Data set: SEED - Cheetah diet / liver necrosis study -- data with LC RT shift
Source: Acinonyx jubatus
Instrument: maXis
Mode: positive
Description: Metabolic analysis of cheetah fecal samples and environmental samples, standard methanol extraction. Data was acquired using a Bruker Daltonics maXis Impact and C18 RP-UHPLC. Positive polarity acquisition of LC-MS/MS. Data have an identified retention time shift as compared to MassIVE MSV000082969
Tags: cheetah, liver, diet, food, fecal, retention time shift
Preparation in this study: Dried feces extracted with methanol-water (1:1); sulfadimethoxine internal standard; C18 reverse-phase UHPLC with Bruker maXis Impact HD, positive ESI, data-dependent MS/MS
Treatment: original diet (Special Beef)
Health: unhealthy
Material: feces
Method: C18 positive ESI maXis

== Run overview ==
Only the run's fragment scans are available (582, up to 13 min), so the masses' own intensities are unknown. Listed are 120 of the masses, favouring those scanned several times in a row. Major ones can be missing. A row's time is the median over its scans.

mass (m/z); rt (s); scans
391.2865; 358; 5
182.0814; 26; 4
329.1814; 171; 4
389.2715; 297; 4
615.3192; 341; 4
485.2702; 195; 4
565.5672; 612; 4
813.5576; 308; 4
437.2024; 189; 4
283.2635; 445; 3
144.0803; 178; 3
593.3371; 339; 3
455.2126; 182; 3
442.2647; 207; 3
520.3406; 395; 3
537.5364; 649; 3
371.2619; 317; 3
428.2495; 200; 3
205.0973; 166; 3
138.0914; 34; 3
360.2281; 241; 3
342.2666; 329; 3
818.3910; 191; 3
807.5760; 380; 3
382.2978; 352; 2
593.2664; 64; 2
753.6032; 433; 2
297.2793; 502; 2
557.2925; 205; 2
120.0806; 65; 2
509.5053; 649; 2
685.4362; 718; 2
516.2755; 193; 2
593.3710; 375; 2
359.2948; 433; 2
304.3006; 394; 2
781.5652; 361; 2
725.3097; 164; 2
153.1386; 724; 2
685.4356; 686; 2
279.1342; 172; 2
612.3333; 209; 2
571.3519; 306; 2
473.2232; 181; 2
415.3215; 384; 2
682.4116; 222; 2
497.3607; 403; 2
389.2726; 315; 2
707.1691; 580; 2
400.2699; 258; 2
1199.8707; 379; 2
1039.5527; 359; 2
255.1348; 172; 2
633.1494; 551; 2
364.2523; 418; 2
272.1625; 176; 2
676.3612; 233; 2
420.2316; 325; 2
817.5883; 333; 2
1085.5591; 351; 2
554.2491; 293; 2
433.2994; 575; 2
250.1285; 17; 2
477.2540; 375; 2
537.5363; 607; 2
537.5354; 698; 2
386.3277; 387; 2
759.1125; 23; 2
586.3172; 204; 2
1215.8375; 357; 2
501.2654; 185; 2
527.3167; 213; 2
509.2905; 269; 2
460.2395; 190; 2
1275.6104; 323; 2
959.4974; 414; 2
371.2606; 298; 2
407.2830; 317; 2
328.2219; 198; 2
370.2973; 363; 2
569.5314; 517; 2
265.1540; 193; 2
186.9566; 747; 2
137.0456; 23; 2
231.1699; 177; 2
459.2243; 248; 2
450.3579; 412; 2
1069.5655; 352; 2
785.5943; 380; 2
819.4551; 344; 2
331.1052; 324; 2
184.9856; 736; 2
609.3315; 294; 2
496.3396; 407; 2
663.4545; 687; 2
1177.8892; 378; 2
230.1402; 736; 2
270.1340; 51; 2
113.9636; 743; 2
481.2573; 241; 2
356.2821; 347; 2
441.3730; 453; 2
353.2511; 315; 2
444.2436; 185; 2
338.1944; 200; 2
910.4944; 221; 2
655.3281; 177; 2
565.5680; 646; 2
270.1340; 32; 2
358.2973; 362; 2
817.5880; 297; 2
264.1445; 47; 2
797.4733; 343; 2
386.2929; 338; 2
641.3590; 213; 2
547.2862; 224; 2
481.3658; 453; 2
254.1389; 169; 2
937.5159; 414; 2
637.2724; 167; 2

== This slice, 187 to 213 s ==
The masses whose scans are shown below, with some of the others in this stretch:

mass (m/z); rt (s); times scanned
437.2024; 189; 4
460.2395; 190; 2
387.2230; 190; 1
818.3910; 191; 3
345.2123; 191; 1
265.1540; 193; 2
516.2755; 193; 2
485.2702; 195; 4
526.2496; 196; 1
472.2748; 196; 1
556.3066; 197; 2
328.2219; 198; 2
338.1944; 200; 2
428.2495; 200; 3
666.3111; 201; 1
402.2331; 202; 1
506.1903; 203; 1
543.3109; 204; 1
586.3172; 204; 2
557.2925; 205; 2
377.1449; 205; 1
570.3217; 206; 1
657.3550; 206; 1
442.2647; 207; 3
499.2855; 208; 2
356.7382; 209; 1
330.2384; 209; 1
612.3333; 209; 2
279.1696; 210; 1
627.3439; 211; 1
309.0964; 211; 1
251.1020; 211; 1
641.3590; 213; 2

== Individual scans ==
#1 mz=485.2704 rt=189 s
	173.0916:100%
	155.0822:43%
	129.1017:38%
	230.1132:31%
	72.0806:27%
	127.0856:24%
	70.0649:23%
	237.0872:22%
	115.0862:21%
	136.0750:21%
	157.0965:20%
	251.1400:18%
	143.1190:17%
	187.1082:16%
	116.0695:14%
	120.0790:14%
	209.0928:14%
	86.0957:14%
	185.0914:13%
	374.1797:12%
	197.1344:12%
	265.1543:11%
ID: C21H37N6O7+; most likely C21H36N6O7 as [M+H]+. No structure assigned. A better scan would help confirm this.
Fragment ions: 265.1543 C14H21N2O3+; 251.1400 C13H19N2O3+; 230.1132 C9H16N3O4+; 209.0928 C10H13N2O3+; 187.1082 C8H15N2O3+; 185.0914 C8H13N2O3+; 173.0916 C7H13N2O3+; 157.0965 C7H13N2O2+; 155.0822 C7H11N2O2+; 143.1190 C7H15N2O+; 136.0750 C8H10NO+; 129.1017 C6H13N2O+; 115.0862 C5H11N2O+; 86.0957 C5H12N+; 72.0806 C4H10N+; 70.0649 C4H8N+

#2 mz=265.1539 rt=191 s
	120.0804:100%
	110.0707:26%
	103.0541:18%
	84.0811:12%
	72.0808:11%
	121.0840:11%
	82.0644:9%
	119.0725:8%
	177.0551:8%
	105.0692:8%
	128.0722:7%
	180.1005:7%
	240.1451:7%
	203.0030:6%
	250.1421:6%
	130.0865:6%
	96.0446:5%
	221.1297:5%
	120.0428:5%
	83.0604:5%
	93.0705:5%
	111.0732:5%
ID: C14H21N2O3+; most likely C14H20N2O3 as [M+H]+. No structure assigned.
Fragment ions: 221.1297 C12H17N2O2+ (loss of C2H4O); 180.1005 C10H14NO2+ (loss of C4H7NO); 177.0551 C10H9O3+ (loss of C4H12N2); 130.0865 C6H12NO2+; 128.0722 C6H10NO2+; 120.0804 C8H10N+; 105.0692 C8H9+; 103.0541 C8H7+; 96.0446 C5H6NO+; 93.0705 C7H9+; 84.0811 C5H10N+; 83.0604 C4H7N2+; 82.0644 C5H8N+; 72.0808 C4H10N+

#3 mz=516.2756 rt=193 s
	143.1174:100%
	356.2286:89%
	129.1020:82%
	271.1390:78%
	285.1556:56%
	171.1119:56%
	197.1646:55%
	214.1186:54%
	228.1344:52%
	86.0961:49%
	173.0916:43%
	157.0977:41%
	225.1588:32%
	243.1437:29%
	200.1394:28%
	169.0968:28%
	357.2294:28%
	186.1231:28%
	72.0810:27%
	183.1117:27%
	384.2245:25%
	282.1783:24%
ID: Small ions: 86.0961 C5H12N+, 72.0810 C4H10N+. Commonly read as 86.0961 (leucine or isoleucine immonium), though other structures fit. Ranked ion formulas (unconfirmed): C24H42N3O7S+ 0.17. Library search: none.

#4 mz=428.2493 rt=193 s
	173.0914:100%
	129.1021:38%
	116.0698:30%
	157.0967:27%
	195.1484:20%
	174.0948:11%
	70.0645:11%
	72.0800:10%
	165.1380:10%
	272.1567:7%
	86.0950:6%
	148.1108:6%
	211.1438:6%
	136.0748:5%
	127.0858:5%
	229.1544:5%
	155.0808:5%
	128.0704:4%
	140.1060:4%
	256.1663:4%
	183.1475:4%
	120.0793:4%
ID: C19H34N5O6+; most likely C19H33N5O6 as [M+H]+. No structure assigned.
Fragment ions: 272.1567 C7H22N5O6+; 256.1663 C12H22N3O3+; 229.1544 C11H21N2O3+; 211.1438 C11H19N2O2+; 195.1484 C11H19N2O+; 173.0914 C7H13N2O3+; 165.1380 C10H17N2+; 157.0967 C7H13N2O2+; 155.0808 C7H11N2O2+; 148.1108 C10H14N+; 136.0748 C8H10NO+; 129.1021 C6H13N2O+; 128.0704 C6H10NO2+; 127.0858 C6H11N2O+; 116.0698 C5H10NO2+; 86.0950 C5H12N+; 72.0800 C4H10N+; 70.0645 C4H8N+

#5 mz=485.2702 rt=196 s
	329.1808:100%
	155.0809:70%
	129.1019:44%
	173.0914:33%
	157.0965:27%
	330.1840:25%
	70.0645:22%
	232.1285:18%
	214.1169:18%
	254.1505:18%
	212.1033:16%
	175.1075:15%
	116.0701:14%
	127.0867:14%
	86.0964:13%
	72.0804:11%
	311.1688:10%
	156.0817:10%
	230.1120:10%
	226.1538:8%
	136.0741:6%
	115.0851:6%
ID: C21H37N6O7+; most likely C21H36N6O7 as [M+H]+. No structure assigned.
Fragment ions: 254.1505 C12H20N3O3+; 232.1285 C9H18N3O4+; 212.1033 C9H14N3O3+; 175.1075 C7H15N2O3+; 173.0914 C7H13N2O3+; 157.0965 C7H13N2O2+; 155.0809 C7H11N2O2+; 129.1019 C6H13N2O+; 127.0867 C6H11N2O+; 116.0701 C5H10NO2+; 86.0964 C5H12N+; 72.0804 C4H10N+; 70.0645 C4H8N+

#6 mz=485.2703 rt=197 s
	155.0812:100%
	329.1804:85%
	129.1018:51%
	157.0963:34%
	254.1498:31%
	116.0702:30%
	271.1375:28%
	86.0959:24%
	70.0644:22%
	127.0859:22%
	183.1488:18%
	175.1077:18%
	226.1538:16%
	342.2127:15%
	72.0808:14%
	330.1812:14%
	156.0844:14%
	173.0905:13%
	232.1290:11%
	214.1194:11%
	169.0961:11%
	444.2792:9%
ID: C21H37N6O7+; most likely C21H36N6O7 as [M+H]+. No structure assigned.
Fragment ions: 342.2127 C15H28N5O4+; 271.1375 C6H19N6O6+; 254.1498 C12H20N3O3+; 232.1290 C9H18N3O4+; 214.1194 C9H16N3O3+; 183.1488 C10H19N2O+; 175.1077 C7H15N2O3+; 157.0963 C7H13N2O2+; 155.0812 C7H11N2O2+; 129.1018 C6H13N2O+; 127.0859 C6H11N2O+; 116.0702 C5H10NO2+; 86.0959 C5H12N+; 72.0808 C4H10N+; 70.0644 C4H8N+

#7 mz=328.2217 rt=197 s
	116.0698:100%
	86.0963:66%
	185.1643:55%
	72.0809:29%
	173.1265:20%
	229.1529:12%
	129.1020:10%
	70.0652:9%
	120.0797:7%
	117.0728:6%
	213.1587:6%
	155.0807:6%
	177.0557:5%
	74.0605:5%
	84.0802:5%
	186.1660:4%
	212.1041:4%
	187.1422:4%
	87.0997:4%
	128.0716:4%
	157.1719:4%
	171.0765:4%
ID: C16H30N3O4+; most likely C16H29N3O4 as [M+H]+. No structure assigned.
Fragment ions: 229.1529 C11H21N2O3+ (loss of C5H9NO); 213.1587 C11H21N2O2+; 212.1041 C9H14N3O3+; 185.1643 C10H21N2O+; 177.0557 C10H9O3+; 155.0807 C7H11N2O2+; 129.1020 C6H13N2O+; 120.0797 C8H10N+; 116.0698 C5H10NO2+; 86.0963 C5H12N+; 84.0802 C5H10N+; 74.0605 C3H8NO+; 72.0809 C4H10N+; 70.0652 C4H8N+
Structure candidates for C16H29N3O4 [M+H]+, most likely first: Ile-Val-Pro, CCC(C)C(N)C(=O)NC(C(=O)N1CCCC1C(=O)O)C(C)C: 0.10; Val-Ile-Pro, CCC(C)C(NC(=O)C(N)C(C)C)C(=O)N1CCCC1C(=O)O: 0.08; Leu-Val-Pro, CC(C)CC(N)C(=O)NC(C(=O)N1CCCC1C(=O)O)C(C)C: 0.06; Val-Leu-Pro, CC(C)CC(NC(=O)C(N)C(C)C)C(=O)N1CCCC1C(=O)O: 0.04; something else: 0.72

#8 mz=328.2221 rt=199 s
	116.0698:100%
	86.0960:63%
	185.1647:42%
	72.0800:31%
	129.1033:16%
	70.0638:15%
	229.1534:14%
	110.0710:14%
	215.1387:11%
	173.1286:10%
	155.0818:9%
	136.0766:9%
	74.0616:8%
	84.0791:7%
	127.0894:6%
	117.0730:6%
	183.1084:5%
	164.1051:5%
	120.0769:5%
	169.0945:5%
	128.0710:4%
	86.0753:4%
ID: C16H30N3O4+; most likely C16H29N3O4 as [M+H]+. No structure assigned.
Fragment ions: 229.1534 C11H21N2O3+ (loss of C5H9NO); 215.1387 C10H19N2O3+; 185.1647 C10H21N2O+; 173.1286 C8H17N2O2+; 155.0818 C7H11N2O2+; 136.0766 C8H10NO+; 129.1033 C6H13N2O+; 128.0710 C6H10NO2+; 120.0769 C3H10N3O2+; 116.0698 C5H10NO2+; 110.0710 C5H8N3+; 86.0960 C5H12N+; 74.0616 C3H8NO+; 72.0800 C4H10N+; 70.0638 C4H8N+
Structure candidates for C16H29N3O4 [M+H]+, most likely first: Ile-Val-Pro, CCC(C)C(N)C(=O)NC(C(=O)N1CCCC1C(=O)O)C(C)C: 0.10; Val-Ile-Pro, CCC(C)C(NC(=O)C(N)C(C)C)C(=O)N1CCCC1C(=O)O: 0.08; Leu-Val-Pro, CC(C)CC(N)C(=O)NC(C(=O)N1CCCC1C(=O)O)C(C)C: 0.06; Val-Leu-Pro, CC(C)CC(NC(=O)C(N)C(C)C)C(=O)N1CCCC1C(=O)O: 0.04; something else: 0.72

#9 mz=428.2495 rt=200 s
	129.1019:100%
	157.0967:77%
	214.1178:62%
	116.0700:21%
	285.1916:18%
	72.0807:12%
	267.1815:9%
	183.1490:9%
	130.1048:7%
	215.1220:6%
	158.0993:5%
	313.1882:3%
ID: [M+H]+ of C19H33N5O6; a weak lead is CC(C)C(NC(=O)CN)C(=O)NCC(=O)NC(C(=O)N1CCCC1C(=O)O)C(C)C or something close to it.
Fragment ions: 285.1916 C13H25N4O3+; 214.1178 C9H16N3O3+; 183.1490 C10H19N2O+; 157.0967 C7H13N2O2+; 129.1019 C6H13N2O+; 116.0700 C5H10NO2+; 72.0807 C4H10N+

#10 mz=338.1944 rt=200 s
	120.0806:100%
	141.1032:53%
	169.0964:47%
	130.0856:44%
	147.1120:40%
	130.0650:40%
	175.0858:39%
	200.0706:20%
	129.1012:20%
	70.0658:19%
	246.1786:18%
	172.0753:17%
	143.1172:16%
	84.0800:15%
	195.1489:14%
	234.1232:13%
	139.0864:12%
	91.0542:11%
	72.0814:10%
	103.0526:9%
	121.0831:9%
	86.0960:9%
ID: Small ions: 147.1120 C6H15N2O2+, 86.0960 C5H12N+, 84.0800 C5H10N+, 72.0814 C4H10N+, 70.0658 C4H8N+. Commonly read as 70.0658 (proline immonium), though other structures fit. No formula scored well. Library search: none.

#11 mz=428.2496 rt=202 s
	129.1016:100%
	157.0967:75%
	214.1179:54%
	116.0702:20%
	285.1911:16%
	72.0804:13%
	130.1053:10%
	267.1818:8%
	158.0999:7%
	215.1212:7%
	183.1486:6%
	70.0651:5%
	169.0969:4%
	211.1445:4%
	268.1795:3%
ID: [M+H]+ of C19H33N5O6; a weak lead is CC(C)C(NC(=O)CN)C(=O)NCC(=O)NC(C(=O)N1CCCC1C(=O)O)C(C)C or something close to it.
Fragment ions: 285.1911 C13H25N4O3+; 214.1179 C9H16N3O3+; 183.1486 C10H19N2O+; 157.0967 C7H13N2O2+; 129.1016 C6H13N2O+; 116.0702 C5H10NO2+; 72.0804 C4H10N+; 70.0651 C4H8N+

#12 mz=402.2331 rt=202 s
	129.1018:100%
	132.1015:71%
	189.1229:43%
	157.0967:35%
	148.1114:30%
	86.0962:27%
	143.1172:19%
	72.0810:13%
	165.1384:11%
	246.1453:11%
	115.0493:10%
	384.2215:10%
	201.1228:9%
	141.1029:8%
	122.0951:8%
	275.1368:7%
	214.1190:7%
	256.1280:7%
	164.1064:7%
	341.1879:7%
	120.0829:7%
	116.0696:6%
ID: C17H32N5O6+; most likely C17H31N5O6 as [M+H]+. No structure assigned.
Fragment ions: 384.2215 C17H30N5O5+ (loss of H2O); 246.1453 C10H20N3O4+; 214.1190 C9H16N3O3+; 201.1228 C9H17N2O3+; 189.1229 C8H17N2O3+; 165.1384 C10H17N2+; 164.1064 C10H14NO+; 157.0967 C7H13N2O2+; 148.1114 C10H14N+; 143.1172 C7H15N2O+; 141.1029 C7H13N2O+; 132.1015 C6H14NO2+; 129.1018 C6H13N2O+; 122.0951 C8H12N+; 115.0493 C4H7N2O2+; 86.0962 C5H12N+; 72.0810 C4H10N+
Structure candidates for C17H31N5O6 [M+H]+, most likely first: CC(C)CC(NC(=O)CNC(=O)CNC(=O)C(NC(=O)CN)C(C)C)C(=O)O (in silico): 0.19; something else: 0.81

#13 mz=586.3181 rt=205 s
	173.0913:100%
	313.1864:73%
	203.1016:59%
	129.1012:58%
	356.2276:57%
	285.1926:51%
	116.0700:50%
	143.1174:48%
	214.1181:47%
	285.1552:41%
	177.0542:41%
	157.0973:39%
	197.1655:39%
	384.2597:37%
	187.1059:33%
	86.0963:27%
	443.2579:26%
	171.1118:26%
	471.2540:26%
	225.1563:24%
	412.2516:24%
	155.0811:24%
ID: C25H44N7O9+; most likely C25H43N7O9 as [M+H]+. No structure assigned. A better scan would help confirm this.
Fragment ions: 471.2540 C20H35N6O7+; 285.1926 C13H25N4O3+; 225.1563 C7H21N4O4+; 214.1181 C9H16N3O3+; 197.1655 C11H21N2O+; 177.0542 C10H9O3+; 173.0913 C7H13N2O3+; 157.0973 C7H13N2O2+; 155.0811 C7H11N2O2+; 143.1174 C7H15N2O+; 116.0700 C5H10NO2+; 86.0963 C5H12N+

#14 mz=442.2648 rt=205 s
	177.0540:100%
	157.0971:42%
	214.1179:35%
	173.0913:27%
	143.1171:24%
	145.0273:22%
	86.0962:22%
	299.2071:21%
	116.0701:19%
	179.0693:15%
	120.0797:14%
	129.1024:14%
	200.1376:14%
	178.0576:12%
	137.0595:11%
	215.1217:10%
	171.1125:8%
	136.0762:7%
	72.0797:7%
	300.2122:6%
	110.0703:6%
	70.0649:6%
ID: C20H36N5O6+; most likely C20H35N5O6 as [M+H]+. No structure assigned. Class: Polypeptides. A better scan would help confirm this.
Fragment ions: 299.2071 C14H27N4O3+; 214.1179 C9H16N3O3+; 200.1376 C9H18N3O2+; 177.0540 C10H9O3+; 173.0913 C7H13N2O3+; 171.1125 C8H15N2O2+; 157.0971 C7H13N2O2+; 143.1171 C7H15N2O+; 137.0595 C8H9O2+; 136.0762 C8H10NO+; 129.1024 C6H13N2O+; 120.0797 C8H10N+; 116.0701 C5H10NO2+; 110.0703 C5H8N3+; 86.0962 C5H12N+; 72.0797 C4H10N+; 70.0649 C4H8N+

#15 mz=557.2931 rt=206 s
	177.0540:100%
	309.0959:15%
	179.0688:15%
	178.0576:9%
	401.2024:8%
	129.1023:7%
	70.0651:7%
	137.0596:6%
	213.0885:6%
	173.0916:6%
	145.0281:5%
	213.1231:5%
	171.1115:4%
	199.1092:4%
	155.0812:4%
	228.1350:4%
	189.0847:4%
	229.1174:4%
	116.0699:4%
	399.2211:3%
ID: C24H41N6O9+; most likely C24H40N6O9 as [M+H]+. No structure assigned. A better scan would help confirm this.
Fragment ions: 213.1231 C10H17N2O3+; 199.1092 C9H15N2O3+; 173.0916 C7H13N2O3+; 155.0812 C7H11N2O2+; 145.0281 C9H5O2+; 137.0596 C8H9O2+; 129.1023 C6H13N2O+; 70.0651 C4H8N+

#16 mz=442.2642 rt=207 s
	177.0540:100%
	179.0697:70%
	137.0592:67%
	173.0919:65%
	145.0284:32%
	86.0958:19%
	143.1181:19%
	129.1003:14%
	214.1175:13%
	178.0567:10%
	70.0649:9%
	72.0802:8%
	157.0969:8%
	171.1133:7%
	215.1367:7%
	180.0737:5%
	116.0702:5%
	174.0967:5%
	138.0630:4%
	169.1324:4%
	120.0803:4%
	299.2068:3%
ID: Ion formula probably C20H36N5O6+. A better scan would help confirm this.
Fragment ions: 214.1175 C9H16N3O3+; 179.0697 C10H11O3+; 177.0540 C10H9O3+; 173.0919 C7H13N2O3+; 171.1133 C8H15N2O2+; 157.0969 C7H13N2O2+; 145.0284 C9H5O2+; 143.1181 C7H15N2O+; 137.0592 C8H9O2+; 116.0702 C5H10NO2+; 86.0958 C5H12N+; 72.0802 C4H10N+; 70.0649 C4H8N+

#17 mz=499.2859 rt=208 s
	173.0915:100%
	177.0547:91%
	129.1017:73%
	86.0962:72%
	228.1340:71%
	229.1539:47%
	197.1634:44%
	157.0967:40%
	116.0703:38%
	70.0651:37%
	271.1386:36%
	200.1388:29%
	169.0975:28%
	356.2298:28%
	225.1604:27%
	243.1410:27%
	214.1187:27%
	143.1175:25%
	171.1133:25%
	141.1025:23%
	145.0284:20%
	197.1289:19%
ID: C22H39N6O7+; most likely C22H38N6O7 as [M+H]+. No structure assigned. A better scan would help confirm this.
Fragment ions: 356.2298 C16H30N5O4+; 229.1539 C11H21N2O3+; 228.1340 C10H18N3O3+; 225.1604 C12H21N2O2+; 214.1187 C9H16N3O3+; 200.1388 C9H18N3O2+; 197.1289 C10H17N2O2+; 177.0547 C10H9O3+; 173.0915 C7H13N2O3+; 171.1133 C8H15N2O2+; 169.0975 C8H13N2O2+; 157.0967 C7H13N2O2+; 145.0284 C9H5O2+; 143.1175 C7H15N2O+; 141.1025 C7H13N2O+; 129.1017 C6H13N2O+; 116.0703 C5H10NO2+; 86.0962 C5H12N+; 70.0651 C4H8N+

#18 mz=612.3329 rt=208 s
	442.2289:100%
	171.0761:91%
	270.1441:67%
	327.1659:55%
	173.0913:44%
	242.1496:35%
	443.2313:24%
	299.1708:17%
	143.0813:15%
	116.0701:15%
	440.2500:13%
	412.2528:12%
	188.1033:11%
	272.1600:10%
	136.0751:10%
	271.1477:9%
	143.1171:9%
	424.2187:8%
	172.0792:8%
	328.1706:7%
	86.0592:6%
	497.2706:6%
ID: Ion formula probably C27H46N7O9+.
Fragment ions: 242.1496 C11H20N3O3+; 188.1033 C7H14N3O3+; 173.0913 C7H13N2O3+; 171.0761 C7H11N2O3+; 143.1171 C7H15N2O+; 143.0813 C6H11N2O2+; 136.0751 C8H10NO+; 116.0701 C5H10NO2+; 86.0592 C4H8NO+

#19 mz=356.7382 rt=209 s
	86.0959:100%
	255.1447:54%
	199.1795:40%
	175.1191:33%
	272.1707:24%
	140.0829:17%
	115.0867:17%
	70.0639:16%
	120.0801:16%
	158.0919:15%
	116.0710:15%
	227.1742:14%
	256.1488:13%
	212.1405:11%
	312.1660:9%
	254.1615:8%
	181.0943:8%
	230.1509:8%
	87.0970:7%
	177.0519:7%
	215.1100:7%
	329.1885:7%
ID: Small ions: 116.0710 C5H10NO2+, 115.0867 C5H11N2O+, 86.0959 C5H12N+, 70.0639 C4H8N+. Commonly read as 86.0959 (leucine or isoleucine immonium), 70.0639 (proline immonium), though other structures fit. No formula scored well. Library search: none.

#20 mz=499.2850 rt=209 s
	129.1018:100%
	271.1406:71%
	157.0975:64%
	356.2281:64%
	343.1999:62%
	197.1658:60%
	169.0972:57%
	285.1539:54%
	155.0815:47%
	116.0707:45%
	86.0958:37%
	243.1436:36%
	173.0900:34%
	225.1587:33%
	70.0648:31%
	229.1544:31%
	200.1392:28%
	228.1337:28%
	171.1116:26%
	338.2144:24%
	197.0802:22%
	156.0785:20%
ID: C22H39N6O7+; most likely C22H38N6O7 as [M+H]+. No structure assigned. A better scan would help confirm this.
Fragment ions: 356.2281 C16H30N5O4+; 338.2144 C15H32NO7+; 271.1406 C11H19N4O4+; 229.1544 C11H21N2O3+; 228.1337 C10H18N3O3+; 200.1392 C9H18N3O2+; 197.1658 C11H21N2O+; 169.0972 C8H13N2O2+; 157.0975 C7H13N2O2+; 155.0815 C7H11N2O2+; 129.1018 C6H13N2O+; 116.0707 C5H10NO2+; 86.0958 C5H12N+; 70.0648 C4H8N+

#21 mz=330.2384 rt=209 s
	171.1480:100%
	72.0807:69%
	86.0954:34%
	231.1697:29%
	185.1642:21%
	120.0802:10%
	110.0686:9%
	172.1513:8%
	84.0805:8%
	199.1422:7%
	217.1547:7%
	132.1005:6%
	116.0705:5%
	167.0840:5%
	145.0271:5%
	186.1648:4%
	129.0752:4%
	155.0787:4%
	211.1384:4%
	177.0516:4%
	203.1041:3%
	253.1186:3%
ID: C16H32N3O4+; most likely C16H31N3O4 as [M+H]+. No structure assigned.
Fragment ions: 231.1697 C11H23N2O3+ (loss of C5H9NO); 217.1547 C10H21N2O3+; 185.1642 C10H21N2O+; 171.1480 C9H19N2O+; 167.0840 C13H11+; 132.1005 C6H14NO2+; 120.0802 C8H10N+; 116.0705 C5H10NO2+; 86.0954 C5H12N+; 84.0805 C5H10N+; 72.0807 C4H10N+
Structure candidates for C16H31N3O4 [M+H]+, most likely first: Val-Val-Leu, CC(C)CC(NC(=O)C(NC(=O)C(N)C(C)C)C(C)C)C(=O)O: 0.29; Val-Val-Ile, CCC(C)C(NC(=O)C(NC(=O)C(N)C(C)C)C(C)C)C(=O)O: 0.18; something else: 0.53

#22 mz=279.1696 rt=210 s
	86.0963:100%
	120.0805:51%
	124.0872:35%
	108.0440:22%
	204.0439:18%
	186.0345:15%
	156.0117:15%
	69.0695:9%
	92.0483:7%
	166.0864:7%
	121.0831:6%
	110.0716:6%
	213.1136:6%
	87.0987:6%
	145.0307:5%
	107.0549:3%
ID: [M+H]+ of C15H22N2O3; a weak lead is H-Ile-Phe, CCC(C)C(N)C(=O)NC(Cc1ccccc1)C(=O)O or something close to it.
Fragment ions: 166.0864 C9H12NO2+; 120.0805 C8H10N+; 108.0440 C6H6NO+; 92.0483 C6H6N+; 86.0963 C5H12N+; 69.0695 C5H9+
Structure candidates for C15H22N2O3 [M+H]+, most likely first: H-Ile-Phe, CCC(C)C(N)C(=O)NC(Cc1ccccc1)C(=O)O: 0.27; H-Leu-Phe-OH, CC(C)CC(N)C(=O)NC(Cc1ccccc1)C(=O)O: 0.07; something else: 0.66

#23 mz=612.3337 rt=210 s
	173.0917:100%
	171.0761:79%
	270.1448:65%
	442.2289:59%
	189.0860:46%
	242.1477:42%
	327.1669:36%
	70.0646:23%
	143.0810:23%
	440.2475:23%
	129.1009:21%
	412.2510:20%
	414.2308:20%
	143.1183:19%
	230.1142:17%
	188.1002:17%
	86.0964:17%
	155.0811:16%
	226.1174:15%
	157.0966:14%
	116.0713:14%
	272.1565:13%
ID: Ion formula probably C27H46N7O9+.
Fragment ions: 272.1565 C7H22N5O6+; 173.0917 C7H13N2O3+; 171.0761 C7H11N2O3+; 157.0966 C7H13N2O2+; 155.0811 C7H11N2O2+; 143.1183 C7H15N2O+; 143.0810 C6H11N2O2+; 116.0713 C5H10NO2+; 86.0964 C5H12N+; 70.0646 C4H8N+

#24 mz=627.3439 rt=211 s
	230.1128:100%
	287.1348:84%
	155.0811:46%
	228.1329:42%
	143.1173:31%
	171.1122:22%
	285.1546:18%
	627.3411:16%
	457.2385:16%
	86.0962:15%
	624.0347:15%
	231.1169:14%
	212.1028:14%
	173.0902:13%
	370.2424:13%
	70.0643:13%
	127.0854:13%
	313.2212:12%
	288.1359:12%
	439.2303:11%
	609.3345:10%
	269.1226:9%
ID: Small ions: 86.0962 C5H12N+, 70.0643 C4H8N+. Commonly read as 86.0962 (leucine or isoleucine immonium), though other structures fit. No formula scored well. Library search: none.

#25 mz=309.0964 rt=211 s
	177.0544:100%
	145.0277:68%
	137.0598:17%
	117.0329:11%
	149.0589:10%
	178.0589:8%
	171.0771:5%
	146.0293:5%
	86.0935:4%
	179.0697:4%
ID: C15H17O7+; most likely C15H16O7 as [M+H]+. No structure assigned.
Fragment ions: 177.0544 C10H9O3+; 149.0589 C9H9O2+; 145.0277 C9H5O2+; 137.0598 C8H9O2+; 117.0329 C8H5O+

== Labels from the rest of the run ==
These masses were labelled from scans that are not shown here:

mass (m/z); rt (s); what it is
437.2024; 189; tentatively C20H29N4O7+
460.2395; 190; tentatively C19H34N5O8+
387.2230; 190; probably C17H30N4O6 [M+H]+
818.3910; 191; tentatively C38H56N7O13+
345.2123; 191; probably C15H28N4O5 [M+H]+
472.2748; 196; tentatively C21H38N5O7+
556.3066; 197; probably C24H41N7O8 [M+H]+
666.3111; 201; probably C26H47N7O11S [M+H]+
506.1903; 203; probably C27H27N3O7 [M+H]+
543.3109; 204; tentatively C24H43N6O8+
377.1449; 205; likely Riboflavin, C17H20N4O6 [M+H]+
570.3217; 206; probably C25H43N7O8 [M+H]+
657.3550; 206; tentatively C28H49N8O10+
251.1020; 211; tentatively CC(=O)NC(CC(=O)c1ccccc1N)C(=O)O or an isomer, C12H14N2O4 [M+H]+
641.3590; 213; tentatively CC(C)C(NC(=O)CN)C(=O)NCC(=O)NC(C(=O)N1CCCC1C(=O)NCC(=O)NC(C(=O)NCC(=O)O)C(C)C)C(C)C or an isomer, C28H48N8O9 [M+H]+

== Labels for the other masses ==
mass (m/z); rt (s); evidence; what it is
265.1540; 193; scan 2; probably C14H20N2O3 [M+H]+
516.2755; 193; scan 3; not assigned
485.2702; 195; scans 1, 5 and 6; probably C21H36N6O7 [M+H]+
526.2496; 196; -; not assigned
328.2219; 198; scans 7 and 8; probably C16H29N3O4 [M+H]+
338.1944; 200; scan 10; not assigned
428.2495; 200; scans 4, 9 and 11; tentatively CC(C)C(NC(=O)CN)C(=O)NCC(=O)NC(C(=O)N1CCCC1C(=O)O)C(C)C or an isomer, C19H33N5O6 [M+H]+
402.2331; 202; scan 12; probably C17H31N5O6 [M+H]+
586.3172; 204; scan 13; probably C25H43N7O9 [M+H]+
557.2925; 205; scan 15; probably C24H40N6O9 [M+H]+
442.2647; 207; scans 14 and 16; probably C20H35N5O6 [M+H]+
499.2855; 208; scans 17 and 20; probably C22H38N6O7 [M+H]+
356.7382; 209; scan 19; not assigned
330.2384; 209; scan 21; probably C16H31N3O4 [M+H]+
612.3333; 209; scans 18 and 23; tentatively C27H46N7O9+
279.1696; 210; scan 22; tentatively H-Ile-Phe or an isomer, C15H22N2O3 [M+H]+
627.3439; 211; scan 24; not assigned
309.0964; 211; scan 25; probably C15H16O7 [M+H]+